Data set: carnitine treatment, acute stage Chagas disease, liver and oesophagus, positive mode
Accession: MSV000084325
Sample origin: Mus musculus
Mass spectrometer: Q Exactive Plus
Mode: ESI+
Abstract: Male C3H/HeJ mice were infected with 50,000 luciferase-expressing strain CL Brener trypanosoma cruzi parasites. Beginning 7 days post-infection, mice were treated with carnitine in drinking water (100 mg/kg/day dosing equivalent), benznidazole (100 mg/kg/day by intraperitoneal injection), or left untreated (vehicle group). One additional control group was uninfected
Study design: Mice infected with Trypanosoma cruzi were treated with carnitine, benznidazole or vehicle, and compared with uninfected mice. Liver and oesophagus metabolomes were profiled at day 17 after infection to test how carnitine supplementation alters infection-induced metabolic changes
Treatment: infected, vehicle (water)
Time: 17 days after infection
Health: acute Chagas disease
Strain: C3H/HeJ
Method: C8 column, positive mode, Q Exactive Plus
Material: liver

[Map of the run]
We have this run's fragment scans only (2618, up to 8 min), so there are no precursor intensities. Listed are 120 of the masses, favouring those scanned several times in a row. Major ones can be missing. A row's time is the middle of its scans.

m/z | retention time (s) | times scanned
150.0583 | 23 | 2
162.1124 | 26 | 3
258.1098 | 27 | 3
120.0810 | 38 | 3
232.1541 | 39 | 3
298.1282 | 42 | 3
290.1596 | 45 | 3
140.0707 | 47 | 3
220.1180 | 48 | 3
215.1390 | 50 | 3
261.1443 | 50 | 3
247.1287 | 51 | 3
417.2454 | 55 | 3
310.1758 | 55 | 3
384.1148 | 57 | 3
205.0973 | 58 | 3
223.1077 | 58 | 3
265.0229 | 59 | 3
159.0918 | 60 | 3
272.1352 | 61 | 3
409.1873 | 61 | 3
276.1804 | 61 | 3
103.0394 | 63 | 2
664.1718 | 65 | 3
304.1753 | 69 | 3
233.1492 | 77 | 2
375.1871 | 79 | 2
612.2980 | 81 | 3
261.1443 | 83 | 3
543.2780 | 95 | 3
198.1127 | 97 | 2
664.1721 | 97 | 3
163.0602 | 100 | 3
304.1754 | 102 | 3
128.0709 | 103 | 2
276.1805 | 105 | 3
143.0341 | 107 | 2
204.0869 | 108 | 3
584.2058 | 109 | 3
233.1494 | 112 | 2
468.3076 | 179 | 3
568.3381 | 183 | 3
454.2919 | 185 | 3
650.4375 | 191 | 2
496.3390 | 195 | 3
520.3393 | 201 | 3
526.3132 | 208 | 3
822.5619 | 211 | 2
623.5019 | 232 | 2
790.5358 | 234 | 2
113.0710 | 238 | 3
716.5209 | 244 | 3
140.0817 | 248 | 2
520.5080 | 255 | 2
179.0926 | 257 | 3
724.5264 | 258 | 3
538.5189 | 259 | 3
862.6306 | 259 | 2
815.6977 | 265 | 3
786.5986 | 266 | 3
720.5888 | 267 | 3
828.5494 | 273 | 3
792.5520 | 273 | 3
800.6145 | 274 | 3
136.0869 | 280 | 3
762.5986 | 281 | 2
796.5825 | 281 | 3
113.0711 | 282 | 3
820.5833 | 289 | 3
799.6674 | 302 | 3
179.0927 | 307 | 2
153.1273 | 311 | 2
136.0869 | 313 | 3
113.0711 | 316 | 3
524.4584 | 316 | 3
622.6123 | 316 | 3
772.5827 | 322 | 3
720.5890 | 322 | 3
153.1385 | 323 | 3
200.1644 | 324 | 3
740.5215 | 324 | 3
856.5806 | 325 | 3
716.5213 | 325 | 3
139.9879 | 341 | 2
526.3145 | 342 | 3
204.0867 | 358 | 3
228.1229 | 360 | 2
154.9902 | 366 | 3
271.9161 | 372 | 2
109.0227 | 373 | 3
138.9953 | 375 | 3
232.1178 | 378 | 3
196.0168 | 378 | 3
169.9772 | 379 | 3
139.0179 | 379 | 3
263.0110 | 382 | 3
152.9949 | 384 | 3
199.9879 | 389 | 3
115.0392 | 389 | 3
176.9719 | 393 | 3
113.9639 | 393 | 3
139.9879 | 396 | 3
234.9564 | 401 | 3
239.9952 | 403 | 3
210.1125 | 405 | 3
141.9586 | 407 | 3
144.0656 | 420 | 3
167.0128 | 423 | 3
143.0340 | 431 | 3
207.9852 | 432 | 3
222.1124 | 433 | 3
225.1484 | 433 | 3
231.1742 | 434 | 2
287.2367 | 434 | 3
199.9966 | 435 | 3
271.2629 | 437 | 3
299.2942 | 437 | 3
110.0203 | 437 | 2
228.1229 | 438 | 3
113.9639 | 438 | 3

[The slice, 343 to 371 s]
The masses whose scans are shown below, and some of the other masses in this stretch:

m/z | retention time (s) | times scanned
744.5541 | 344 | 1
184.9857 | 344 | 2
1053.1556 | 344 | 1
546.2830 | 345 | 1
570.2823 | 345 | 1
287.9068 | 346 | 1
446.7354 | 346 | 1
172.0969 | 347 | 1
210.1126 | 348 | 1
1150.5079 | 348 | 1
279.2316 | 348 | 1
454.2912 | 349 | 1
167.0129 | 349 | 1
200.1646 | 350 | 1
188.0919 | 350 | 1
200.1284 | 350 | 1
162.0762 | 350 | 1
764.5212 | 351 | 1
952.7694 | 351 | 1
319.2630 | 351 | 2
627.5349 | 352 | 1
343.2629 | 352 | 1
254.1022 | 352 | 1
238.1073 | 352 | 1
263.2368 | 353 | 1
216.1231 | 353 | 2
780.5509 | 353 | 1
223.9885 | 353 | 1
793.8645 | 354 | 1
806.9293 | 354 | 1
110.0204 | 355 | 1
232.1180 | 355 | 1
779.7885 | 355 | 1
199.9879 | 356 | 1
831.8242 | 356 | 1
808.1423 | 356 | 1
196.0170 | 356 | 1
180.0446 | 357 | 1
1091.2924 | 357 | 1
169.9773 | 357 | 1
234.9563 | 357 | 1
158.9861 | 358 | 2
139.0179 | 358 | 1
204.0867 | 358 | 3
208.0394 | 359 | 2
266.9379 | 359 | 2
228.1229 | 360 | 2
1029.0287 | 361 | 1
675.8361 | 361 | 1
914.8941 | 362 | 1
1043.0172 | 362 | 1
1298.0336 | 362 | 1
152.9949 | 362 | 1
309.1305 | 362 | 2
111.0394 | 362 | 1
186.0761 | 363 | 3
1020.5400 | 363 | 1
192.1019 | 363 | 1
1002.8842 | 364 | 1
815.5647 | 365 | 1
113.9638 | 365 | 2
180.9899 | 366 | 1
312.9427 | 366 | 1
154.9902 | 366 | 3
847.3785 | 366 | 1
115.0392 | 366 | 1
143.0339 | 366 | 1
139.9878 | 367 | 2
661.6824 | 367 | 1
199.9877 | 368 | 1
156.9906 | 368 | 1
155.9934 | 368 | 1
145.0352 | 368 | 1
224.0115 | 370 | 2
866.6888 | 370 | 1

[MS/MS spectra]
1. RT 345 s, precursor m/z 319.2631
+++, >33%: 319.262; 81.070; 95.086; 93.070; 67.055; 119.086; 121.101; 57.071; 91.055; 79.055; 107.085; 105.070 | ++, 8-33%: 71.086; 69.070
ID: By mass alone: 121.101 C9H13+, 119.086 C9H11+, 107.085 C8H11+, 105.070 C8H9+, 95.086 C7H11+, 93.070 C7H9+, 91.055 C7H7+, 81.070 C6H9+, 79.055 C6H7+, 71.086 C5H11+, 69.070 C5H9+, 67.055 C5H7+, 57.071 C4H9+. No formula scored well. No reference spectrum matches.

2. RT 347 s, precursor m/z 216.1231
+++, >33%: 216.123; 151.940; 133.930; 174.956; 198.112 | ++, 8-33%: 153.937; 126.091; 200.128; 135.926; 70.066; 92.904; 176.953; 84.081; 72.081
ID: Composition C10H18NO4+; not identified further. A better scan would help confirm this. Much of the strong signal is not assigned to this ion.

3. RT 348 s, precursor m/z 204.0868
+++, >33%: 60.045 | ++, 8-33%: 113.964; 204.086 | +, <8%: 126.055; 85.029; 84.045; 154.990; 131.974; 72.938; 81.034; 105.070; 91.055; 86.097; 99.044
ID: Composition C8H14NO5+; not identified further. A better scan would help confirm this.
Peaks: 60.045 = C2H6NO+; 81.034 = C5H5O+; 84.045 = C4H6NO+; 85.029 = C4H5O2+; 126.055 = C6H8NO2+ (C2H6O3 lost); 204.086 = C8H14NO5+ precursor
Possible structures for C8H15NO6 [M+H-H2O]+ (probability): N-Acetyl-glucopyranosylamine, CC(=O)NC1OC(CO)C(O)C(O)C1O (0.09); N-acetylglucosamine, CC(=O)NC1C(O)OC(CO)C(O)C1O (0.03); other (0.88)

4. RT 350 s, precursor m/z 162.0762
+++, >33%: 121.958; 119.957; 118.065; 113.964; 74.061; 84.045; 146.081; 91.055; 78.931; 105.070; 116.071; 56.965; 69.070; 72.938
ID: Ion C6H12NO4+, likely [M+H]+ of C6H11NO4; structure open.

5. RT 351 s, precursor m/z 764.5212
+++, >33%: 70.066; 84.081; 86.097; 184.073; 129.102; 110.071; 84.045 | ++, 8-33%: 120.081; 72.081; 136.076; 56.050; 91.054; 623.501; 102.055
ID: Tentative composition C43H75NO8P+. A better scan would help confirm this.
Peaks: 56.050 = C3H6N+; 70.066 = C4H8N+; 72.081 = C4H10N+; 84.045 = C4H6NO+; 84.081 = C5H10N+; 86.097 = C5H12N+; 91.054 = C7H7+; 102.055 = C4H8NO2+; 120.081 = C8H10N+; 136.076 = C8H10NO+; 184.073 = C5H15NO4P+

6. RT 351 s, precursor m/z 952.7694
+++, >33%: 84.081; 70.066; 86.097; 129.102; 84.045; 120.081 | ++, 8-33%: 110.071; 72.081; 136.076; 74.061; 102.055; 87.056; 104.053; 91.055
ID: By mass alone: 120.081 C8H10N+, 102.055 C4H8NO2+, 91.055 C7H7+, 87.056 C3H7N2O+, 86.097 C5H12N+, 84.081 C5H10N+, 84.045 C4H6NO+, 74.061 C3H8NO+, 72.081 C4H10N+, 70.066 C4H8N+. No formula scored well. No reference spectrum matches.

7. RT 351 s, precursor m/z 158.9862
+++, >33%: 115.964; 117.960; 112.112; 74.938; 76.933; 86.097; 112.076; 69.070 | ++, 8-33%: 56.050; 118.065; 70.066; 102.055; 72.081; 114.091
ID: Likely inorganic or metal-containing ion. A better scan would help confirm this.

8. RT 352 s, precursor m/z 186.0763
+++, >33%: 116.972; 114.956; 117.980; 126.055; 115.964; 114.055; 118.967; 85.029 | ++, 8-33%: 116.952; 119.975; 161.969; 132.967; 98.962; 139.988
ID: Tentative composition C8H12NO4+. This ion alone may not settle the call. Much of the strong signal is not assigned to this ion.

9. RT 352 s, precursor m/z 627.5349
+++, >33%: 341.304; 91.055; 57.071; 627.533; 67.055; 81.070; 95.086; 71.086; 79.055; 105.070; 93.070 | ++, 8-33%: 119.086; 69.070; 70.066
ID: By mass alone: 119.086 C9H11+, 105.070 C8H9+, 95.086 C7H11+, 93.070 C7H9+, 91.055 C7H7+, 81.070 C6H9+, 79.055 C6H7+, 71.086 C5H11+, 70.066 C4H8N+, 69.070 C5H9+, 67.055 C5H7+, 57.071 C4H9+. No formula scored well. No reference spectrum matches.

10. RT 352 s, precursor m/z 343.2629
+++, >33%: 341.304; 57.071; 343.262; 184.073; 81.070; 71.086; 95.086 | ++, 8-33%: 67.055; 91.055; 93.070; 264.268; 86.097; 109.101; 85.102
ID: By mass alone: 109.101 C8H13+, 95.086 C7H11+, 93.070 C7H9+, 91.055 C7H7+, 86.097 C5H12N+, 85.102 C6H13+, 81.070 C6H9+, 71.086 C5H11+, 67.055 C5H7+, 57.071 C4H9+. No formula scored well. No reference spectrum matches.

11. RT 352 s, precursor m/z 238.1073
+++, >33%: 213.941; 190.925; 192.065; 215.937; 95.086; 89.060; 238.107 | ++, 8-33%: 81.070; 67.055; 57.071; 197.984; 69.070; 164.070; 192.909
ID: Composition C12H16NO4+; not identified further.
Peaks: 57.071 = C4H9+; 67.055 = C5H7+; 69.070 = C5H9+; 81.070 = C6H9+; 89.060 = C4H9O2+; 95.086 = C7H11+; 164.070 = C9H10NO2+ (C3H6O2 lost); 192.065 = C10H10NO3+ (C2H6O lost); 238.107 = C12H16NO4+ precursor

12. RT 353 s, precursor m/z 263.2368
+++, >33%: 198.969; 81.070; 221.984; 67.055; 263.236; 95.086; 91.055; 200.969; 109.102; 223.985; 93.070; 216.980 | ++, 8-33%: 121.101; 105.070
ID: By mass alone: 121.101 C9H13+, 109.102 C8H13+, 105.070 C8H9+, 95.086 C7H11+, 93.070 C7H9+, 91.055 C7H7+, 81.070 C6H9+, 67.055 C5H7+. No formula scored well. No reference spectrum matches.

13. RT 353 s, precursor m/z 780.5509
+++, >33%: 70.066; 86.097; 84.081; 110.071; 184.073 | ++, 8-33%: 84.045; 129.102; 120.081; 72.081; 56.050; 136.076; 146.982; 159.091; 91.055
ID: Probably PC 34:2, C42H80NO8P, as [M+Na]+. This ion alone may not settle the call.
Peaks: 56.050 = C3H6N+; 70.066 = C4H8N+; 72.081 = C4H10N+; 84.045 = C4H6NO+; 84.081 = C5H10N+; 86.097 = C5H12N+; 91.055 = C7H7+; 120.081 = C8H10N+; 136.076 = C8H10NO+; 146.982 = C2H5NaO4P+

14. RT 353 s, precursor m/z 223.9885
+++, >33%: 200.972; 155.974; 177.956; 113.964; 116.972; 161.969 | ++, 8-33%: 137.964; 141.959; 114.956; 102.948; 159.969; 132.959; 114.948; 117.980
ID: Likely inorganic or metal-containing ion.

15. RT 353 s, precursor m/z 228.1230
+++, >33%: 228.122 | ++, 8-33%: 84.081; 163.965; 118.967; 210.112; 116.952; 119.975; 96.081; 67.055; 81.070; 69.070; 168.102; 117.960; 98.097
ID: Composition C11H18NO4+; not identified further. A better scan would help confirm this.
Peaks: 67.055 = C5H7+; 69.070 = C5H9+; 81.070 = C6H9+; 84.081 = C5H10N+; 96.081 = C6H10N+; 98.097 = C6H12N+; 168.102 = C9H14NO2+ (C2H4O2 lost); 210.112 = C11H16NO3+ (H2O lost); 228.122 = C11H18NO4+ precursor

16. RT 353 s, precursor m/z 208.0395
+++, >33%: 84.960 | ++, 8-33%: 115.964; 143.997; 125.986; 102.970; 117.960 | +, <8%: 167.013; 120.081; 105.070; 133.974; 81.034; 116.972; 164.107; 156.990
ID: Probably not a sample metabolite as such: calcium adduct ion, CaC7H10N3O2+. A better scan would help confirm this.

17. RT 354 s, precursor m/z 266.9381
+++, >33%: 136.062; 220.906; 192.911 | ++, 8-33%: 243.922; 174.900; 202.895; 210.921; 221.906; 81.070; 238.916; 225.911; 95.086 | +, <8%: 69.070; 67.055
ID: Likely inorganic or metal-containing ion. A better scan would help confirm this.

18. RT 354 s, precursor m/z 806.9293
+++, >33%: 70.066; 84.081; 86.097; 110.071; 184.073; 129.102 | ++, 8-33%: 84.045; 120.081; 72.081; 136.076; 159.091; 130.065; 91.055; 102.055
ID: By mass alone: 159.091 C10H11N2+, 130.065 C9H8N+, 120.081 C8H10N+, 102.055 C4H8NO2+, 91.055 C7H7+, 86.097 C5H12N+, 84.081 C5H10N+, 84.045 C4H6NO+, 72.081 C4H10N+, 70.066 C4H8N+. No formula scored well. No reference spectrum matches.

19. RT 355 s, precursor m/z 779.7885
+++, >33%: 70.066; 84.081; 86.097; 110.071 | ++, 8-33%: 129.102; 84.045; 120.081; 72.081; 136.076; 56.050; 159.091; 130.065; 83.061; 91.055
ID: By mass alone: 159.091 C10H11N2+, 130.065 C9H8N+, 120.081 C8H10N+, 91.055 C7H7+, 86.097 C5H12N+, 84.081 C5H10N+, 84.045 C4H6NO+, 83.061 C4H7N2+, 72.081 C4H10N+, 70.066 C4H8N+, 56.050 C3H6N+. No formula scored well. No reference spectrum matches.

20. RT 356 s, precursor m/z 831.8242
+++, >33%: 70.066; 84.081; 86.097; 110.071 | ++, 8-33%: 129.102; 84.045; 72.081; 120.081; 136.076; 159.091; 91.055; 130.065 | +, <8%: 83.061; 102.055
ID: By mass alone: 159.091 C10H11N2+, 130.065 C9H8N+, 120.081 C8H10N+, 110.071 C5H8N3+, 102.055 C4H8NO2+, 91.055 C7H7+, 86.097 C5H12N+, 84.081 C5H10N+, 84.045 C4H6NO+, 83.061 C4H7N2+, 72.081 C4H10N+, 70.066 C4H8N+. No formula scored well. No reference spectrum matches.

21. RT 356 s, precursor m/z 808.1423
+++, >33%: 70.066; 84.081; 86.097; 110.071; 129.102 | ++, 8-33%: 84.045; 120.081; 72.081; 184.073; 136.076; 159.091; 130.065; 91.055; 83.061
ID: By mass alone: 159.091 C10H11N2+, 130.065 C9H8N+, 120.081 C8H10N+, 110.071 C5H8N3+, 91.055 C7H7+, 86.097 C5H12N+, 84.081 C5H10N+, 84.045 C4H6NO+, 83.061 C4H7N2+, 72.081 C4H10N+, 70.066 C4H8N+. No formula scored well. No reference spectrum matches.

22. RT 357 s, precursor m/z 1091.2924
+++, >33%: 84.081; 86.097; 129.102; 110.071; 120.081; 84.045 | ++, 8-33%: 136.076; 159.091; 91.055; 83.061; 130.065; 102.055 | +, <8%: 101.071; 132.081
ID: By mass alone: 159.091 C10H11N2+, 132.081 C9H10N+, 130.065 C9H8N+, 120.081 C8H10N+, 102.055 C4H8NO2+, 101.071 C4H9N2O+, 91.055 C7H7+, 86.097 C5H12N+, 84.081 C5H10N+, 84.045 C4H6NO+, 83.061 C4H7N2+. No formula scored well. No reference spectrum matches.

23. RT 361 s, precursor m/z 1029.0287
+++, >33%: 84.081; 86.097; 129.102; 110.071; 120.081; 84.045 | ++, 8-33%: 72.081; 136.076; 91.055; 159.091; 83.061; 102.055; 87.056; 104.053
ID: By mass alone: 159.091 C10H11N2+, 120.081 C8H10N+, 102.055 C4H8NO2+, 91.055 C7H7+, 87.056 C3H7N2O+, 86.097 C5H12N+, 84.081 C5H10N+, 84.045 C4H6NO+, 83.061 C4H7N2+, 72.081 C4H10N+. No formula scored well. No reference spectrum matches.

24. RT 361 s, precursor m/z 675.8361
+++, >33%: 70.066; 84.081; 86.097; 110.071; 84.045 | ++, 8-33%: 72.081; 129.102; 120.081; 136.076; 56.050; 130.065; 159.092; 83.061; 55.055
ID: By mass alone: 159.092 C10H11N2+, 130.065 C9H8N+, 120.081 C8H10N+, 110.071 C5H8N3+, 86.097 C5H12N+, 84.081 C5H10N+, 84.045 C4H6NO+, 83.061 C4H7N2+, 72.081 C4H10N+, 70.066 C4H8N+, 56.050 C3H6N+, 55.055 C4H7+. No formula scored well. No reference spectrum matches.

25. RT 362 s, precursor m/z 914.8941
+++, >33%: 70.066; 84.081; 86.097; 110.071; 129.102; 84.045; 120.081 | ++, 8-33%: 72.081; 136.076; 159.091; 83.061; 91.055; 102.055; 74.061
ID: By mass alone: 159.091 C10H11N2+, 120.081 C8H10N+, 110.071 C5H8N3+, 102.055 C4H8NO2+, 91.055 C7H7+, 86.097 C5H12N+, 84.081 C5H10N+, 84.045 C4H6NO+, 83.061 C4H7N2+, 74.061 C3H8NO+, 72.081 C4H10N+, 70.066 C4H8N+. No formula scored well. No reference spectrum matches.

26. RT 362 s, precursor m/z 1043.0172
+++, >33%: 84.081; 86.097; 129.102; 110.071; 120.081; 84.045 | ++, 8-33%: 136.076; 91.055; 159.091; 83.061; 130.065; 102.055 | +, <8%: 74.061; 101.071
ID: By mass alone: 130.065 C9H8N+, 120.081 C8H10N+, 102.055 C4H8NO2+, 101.071 C4H9N2O+, 91.055 C7H7+, 86.097 C5H12N+, 84.081 C5H10N+, 84.045 C4H6NO+, 83.061 C4H7N2+, 74.061 C3H8NO+. No formula scored well. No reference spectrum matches.

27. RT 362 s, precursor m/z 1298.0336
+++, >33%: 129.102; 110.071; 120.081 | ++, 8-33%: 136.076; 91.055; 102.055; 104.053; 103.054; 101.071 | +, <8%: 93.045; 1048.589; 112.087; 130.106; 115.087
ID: By mass alone: 120.081 C8H10N+, 115.087 C5H11N2O+, 103.054 C8H7+, 102.055 C4H8NO2+, 101.071 C4H9N2O+, 93.045 C5H5N2+, 91.055 C7H7+. No formula scored well. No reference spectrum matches.

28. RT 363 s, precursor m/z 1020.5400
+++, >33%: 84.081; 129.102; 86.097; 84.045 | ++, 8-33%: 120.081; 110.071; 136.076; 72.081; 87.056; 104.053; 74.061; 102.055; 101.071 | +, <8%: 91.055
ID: By mass alone: 120.081 C8H10N+, 102.055 C4H8NO2+, 101.071 C4H9N2O+, 91.055 C7H7+, 87.056 C3H7N2O+, 86.097 C5H12N+, 84.081 C5H10N+, 84.045 C4H6NO+, 74.061 C3H8NO+, 72.081 C4H10N+. No formula scored well. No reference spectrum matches.

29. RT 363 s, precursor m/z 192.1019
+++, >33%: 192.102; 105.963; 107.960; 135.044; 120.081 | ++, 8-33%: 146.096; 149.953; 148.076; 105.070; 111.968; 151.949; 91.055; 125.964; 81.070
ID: Tentative composition C11H14NO2+. This ion alone may not settle the call.

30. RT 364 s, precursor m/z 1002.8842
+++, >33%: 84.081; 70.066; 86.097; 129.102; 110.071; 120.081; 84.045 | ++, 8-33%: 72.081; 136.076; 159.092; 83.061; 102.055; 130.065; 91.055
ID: By mass alone: 159.092 C10H11N2+, 130.065 C9H8N+, 120.081 C8H10N+, 102.055 C4H8NO2+, 91.055 C7H7+, 86.097 C5H12N+, 84.081 C5H10N+, 84.045 C4H6NO+, 83.061 C4H7N2+, 72.081 C4H10N+, 70.066 C4H8N+. No formula scored well. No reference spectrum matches.

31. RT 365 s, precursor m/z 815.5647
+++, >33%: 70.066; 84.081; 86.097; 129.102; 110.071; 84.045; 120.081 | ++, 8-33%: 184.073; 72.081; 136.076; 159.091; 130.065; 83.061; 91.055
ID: By mass alone: 159.091 C10H11N2+, 130.065 C9H8N+, 120.081 C8H10N+, 110.071 C5H8N3+, 91.055 C7H7+, 86.097 C5H12N+, 84.081 C5H10N+, 84.045 C4H6NO+, 83.061 C4H7N2+, 72.081 C4H10N+, 70.066 C4H8N+. No formula scored well. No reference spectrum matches.

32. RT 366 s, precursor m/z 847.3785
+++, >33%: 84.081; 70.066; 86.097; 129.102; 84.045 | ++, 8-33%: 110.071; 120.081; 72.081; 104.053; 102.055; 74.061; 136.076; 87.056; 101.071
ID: By mass alone: 120.081 C8H10N+, 110.071 C5H8N3+, 102.055 C4H8NO2+, 101.071 C4H9N2O+, 87.056 C3H7N2O+, 86.097 C5H12N+, 84.081 C5H10N+, 84.045 C4H6NO+, 74.061 C3H8NO+, 72.081 C4H10N+, 70.066 C4H8N+. No formula scored well. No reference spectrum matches.

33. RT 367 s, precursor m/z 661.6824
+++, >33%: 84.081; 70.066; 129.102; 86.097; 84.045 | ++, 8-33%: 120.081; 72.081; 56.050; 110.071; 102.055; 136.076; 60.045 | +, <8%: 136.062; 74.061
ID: By mass alone: 120.081 C8H10N+, 110.071 C5H8N3+, 102.055 C4H8NO2+, 86.097 C5H12N+, 84.081 C5H10N+, 84.045 C4H6NO+, 74.061 C3H8NO+, 72.081 C4H10N+, 70.066 C4H8N+, 60.045 C2H6NO+, 56.050 C3H6N+. No formula scored well. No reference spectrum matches.

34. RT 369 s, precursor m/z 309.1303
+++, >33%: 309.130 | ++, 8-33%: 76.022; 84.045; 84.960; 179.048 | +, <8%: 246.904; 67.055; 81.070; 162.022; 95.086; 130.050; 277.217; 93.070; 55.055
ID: Tentative composition C12H17N6O4+. This ion alone may not settle the call.
Peaks: 55.055 = C4H7+; 67.055 = C5H7+; 81.070 = C6H9+; 84.045 = C4H6NO+; 93.070 = C7H9+; 95.086 = C7H11+; 130.050 = C5H8NO3+; 309.130 = C12H17N6O4+ precursor

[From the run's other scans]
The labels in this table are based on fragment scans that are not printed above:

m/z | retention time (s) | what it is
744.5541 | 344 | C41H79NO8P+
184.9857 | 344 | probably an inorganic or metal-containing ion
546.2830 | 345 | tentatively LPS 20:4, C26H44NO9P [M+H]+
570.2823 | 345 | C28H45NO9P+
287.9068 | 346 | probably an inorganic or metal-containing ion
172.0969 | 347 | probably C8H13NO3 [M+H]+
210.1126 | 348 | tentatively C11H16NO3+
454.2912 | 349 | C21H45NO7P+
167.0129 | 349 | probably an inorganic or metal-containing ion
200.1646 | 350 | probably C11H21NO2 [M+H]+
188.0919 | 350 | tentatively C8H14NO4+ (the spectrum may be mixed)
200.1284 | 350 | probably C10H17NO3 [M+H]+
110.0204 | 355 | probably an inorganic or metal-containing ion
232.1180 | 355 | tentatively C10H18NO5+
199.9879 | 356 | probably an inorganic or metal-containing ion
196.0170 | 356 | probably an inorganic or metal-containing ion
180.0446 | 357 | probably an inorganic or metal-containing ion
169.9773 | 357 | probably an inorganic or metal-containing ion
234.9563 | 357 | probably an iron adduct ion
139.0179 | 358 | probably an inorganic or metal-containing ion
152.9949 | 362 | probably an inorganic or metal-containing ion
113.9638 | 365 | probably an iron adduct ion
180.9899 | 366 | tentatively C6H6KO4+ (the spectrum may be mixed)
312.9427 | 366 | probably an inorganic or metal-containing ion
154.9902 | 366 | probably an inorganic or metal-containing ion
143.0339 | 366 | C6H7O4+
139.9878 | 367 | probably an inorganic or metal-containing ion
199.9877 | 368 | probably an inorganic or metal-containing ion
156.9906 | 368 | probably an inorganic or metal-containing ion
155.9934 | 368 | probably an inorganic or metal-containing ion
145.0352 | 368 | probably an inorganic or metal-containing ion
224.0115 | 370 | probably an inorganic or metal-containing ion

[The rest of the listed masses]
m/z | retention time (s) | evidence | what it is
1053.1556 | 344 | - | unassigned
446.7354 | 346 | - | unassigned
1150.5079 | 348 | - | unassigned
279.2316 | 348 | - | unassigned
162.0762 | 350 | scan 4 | probably C6H11NO4 [M+H]+
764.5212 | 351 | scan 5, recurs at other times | tentatively C43H75NO8P+ (perhaps background, or a peak's tail)
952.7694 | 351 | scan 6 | unassigned
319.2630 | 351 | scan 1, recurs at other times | unassigned (perhaps background, or a peak's tail)
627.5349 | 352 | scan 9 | unassigned
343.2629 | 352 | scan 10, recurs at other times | unassigned (perhaps background, or a peak's tail)
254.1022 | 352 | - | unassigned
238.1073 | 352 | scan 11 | C12H16NO4+
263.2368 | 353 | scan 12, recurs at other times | unassigned (perhaps background, or a peak's tail)
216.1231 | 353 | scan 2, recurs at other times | probably C10H18NO4+ (the spectrum may be mixed) (perhaps background, or a peak's tail)
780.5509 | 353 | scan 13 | likely PC 34:2, C42H80NO8P [M+Na]+
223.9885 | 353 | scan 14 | probably an inorganic or metal-containing ion
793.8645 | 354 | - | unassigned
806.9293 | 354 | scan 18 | unassigned
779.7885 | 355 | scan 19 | unassigned
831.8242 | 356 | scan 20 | unassigned
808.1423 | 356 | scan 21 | unassigned
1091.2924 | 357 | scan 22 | unassigned
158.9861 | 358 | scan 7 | probably an inorganic or metal-containing ion
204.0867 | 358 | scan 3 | probably C8H14NO5+
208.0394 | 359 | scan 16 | probably a calcium adduct ion
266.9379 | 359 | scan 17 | probably an inorganic or metal-containing ion
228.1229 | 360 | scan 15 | probably C11H18NO4+
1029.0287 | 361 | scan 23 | unassigned
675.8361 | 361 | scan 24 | unassigned
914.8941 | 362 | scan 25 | unassigned
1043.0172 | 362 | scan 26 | unassigned
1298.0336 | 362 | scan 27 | unassigned
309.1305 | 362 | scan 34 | tentatively C12H17N6O4+
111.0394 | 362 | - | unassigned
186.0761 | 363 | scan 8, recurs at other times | tentatively C8H12NO4+ (the spectrum may be mixed) (perhaps background, or a peak's tail)
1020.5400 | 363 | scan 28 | unassigned
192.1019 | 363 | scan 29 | tentatively C11H14NO2+
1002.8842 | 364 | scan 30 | unassigned
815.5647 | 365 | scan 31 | unassigned
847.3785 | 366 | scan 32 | unassigned
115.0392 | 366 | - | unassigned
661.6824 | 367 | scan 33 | unassigned
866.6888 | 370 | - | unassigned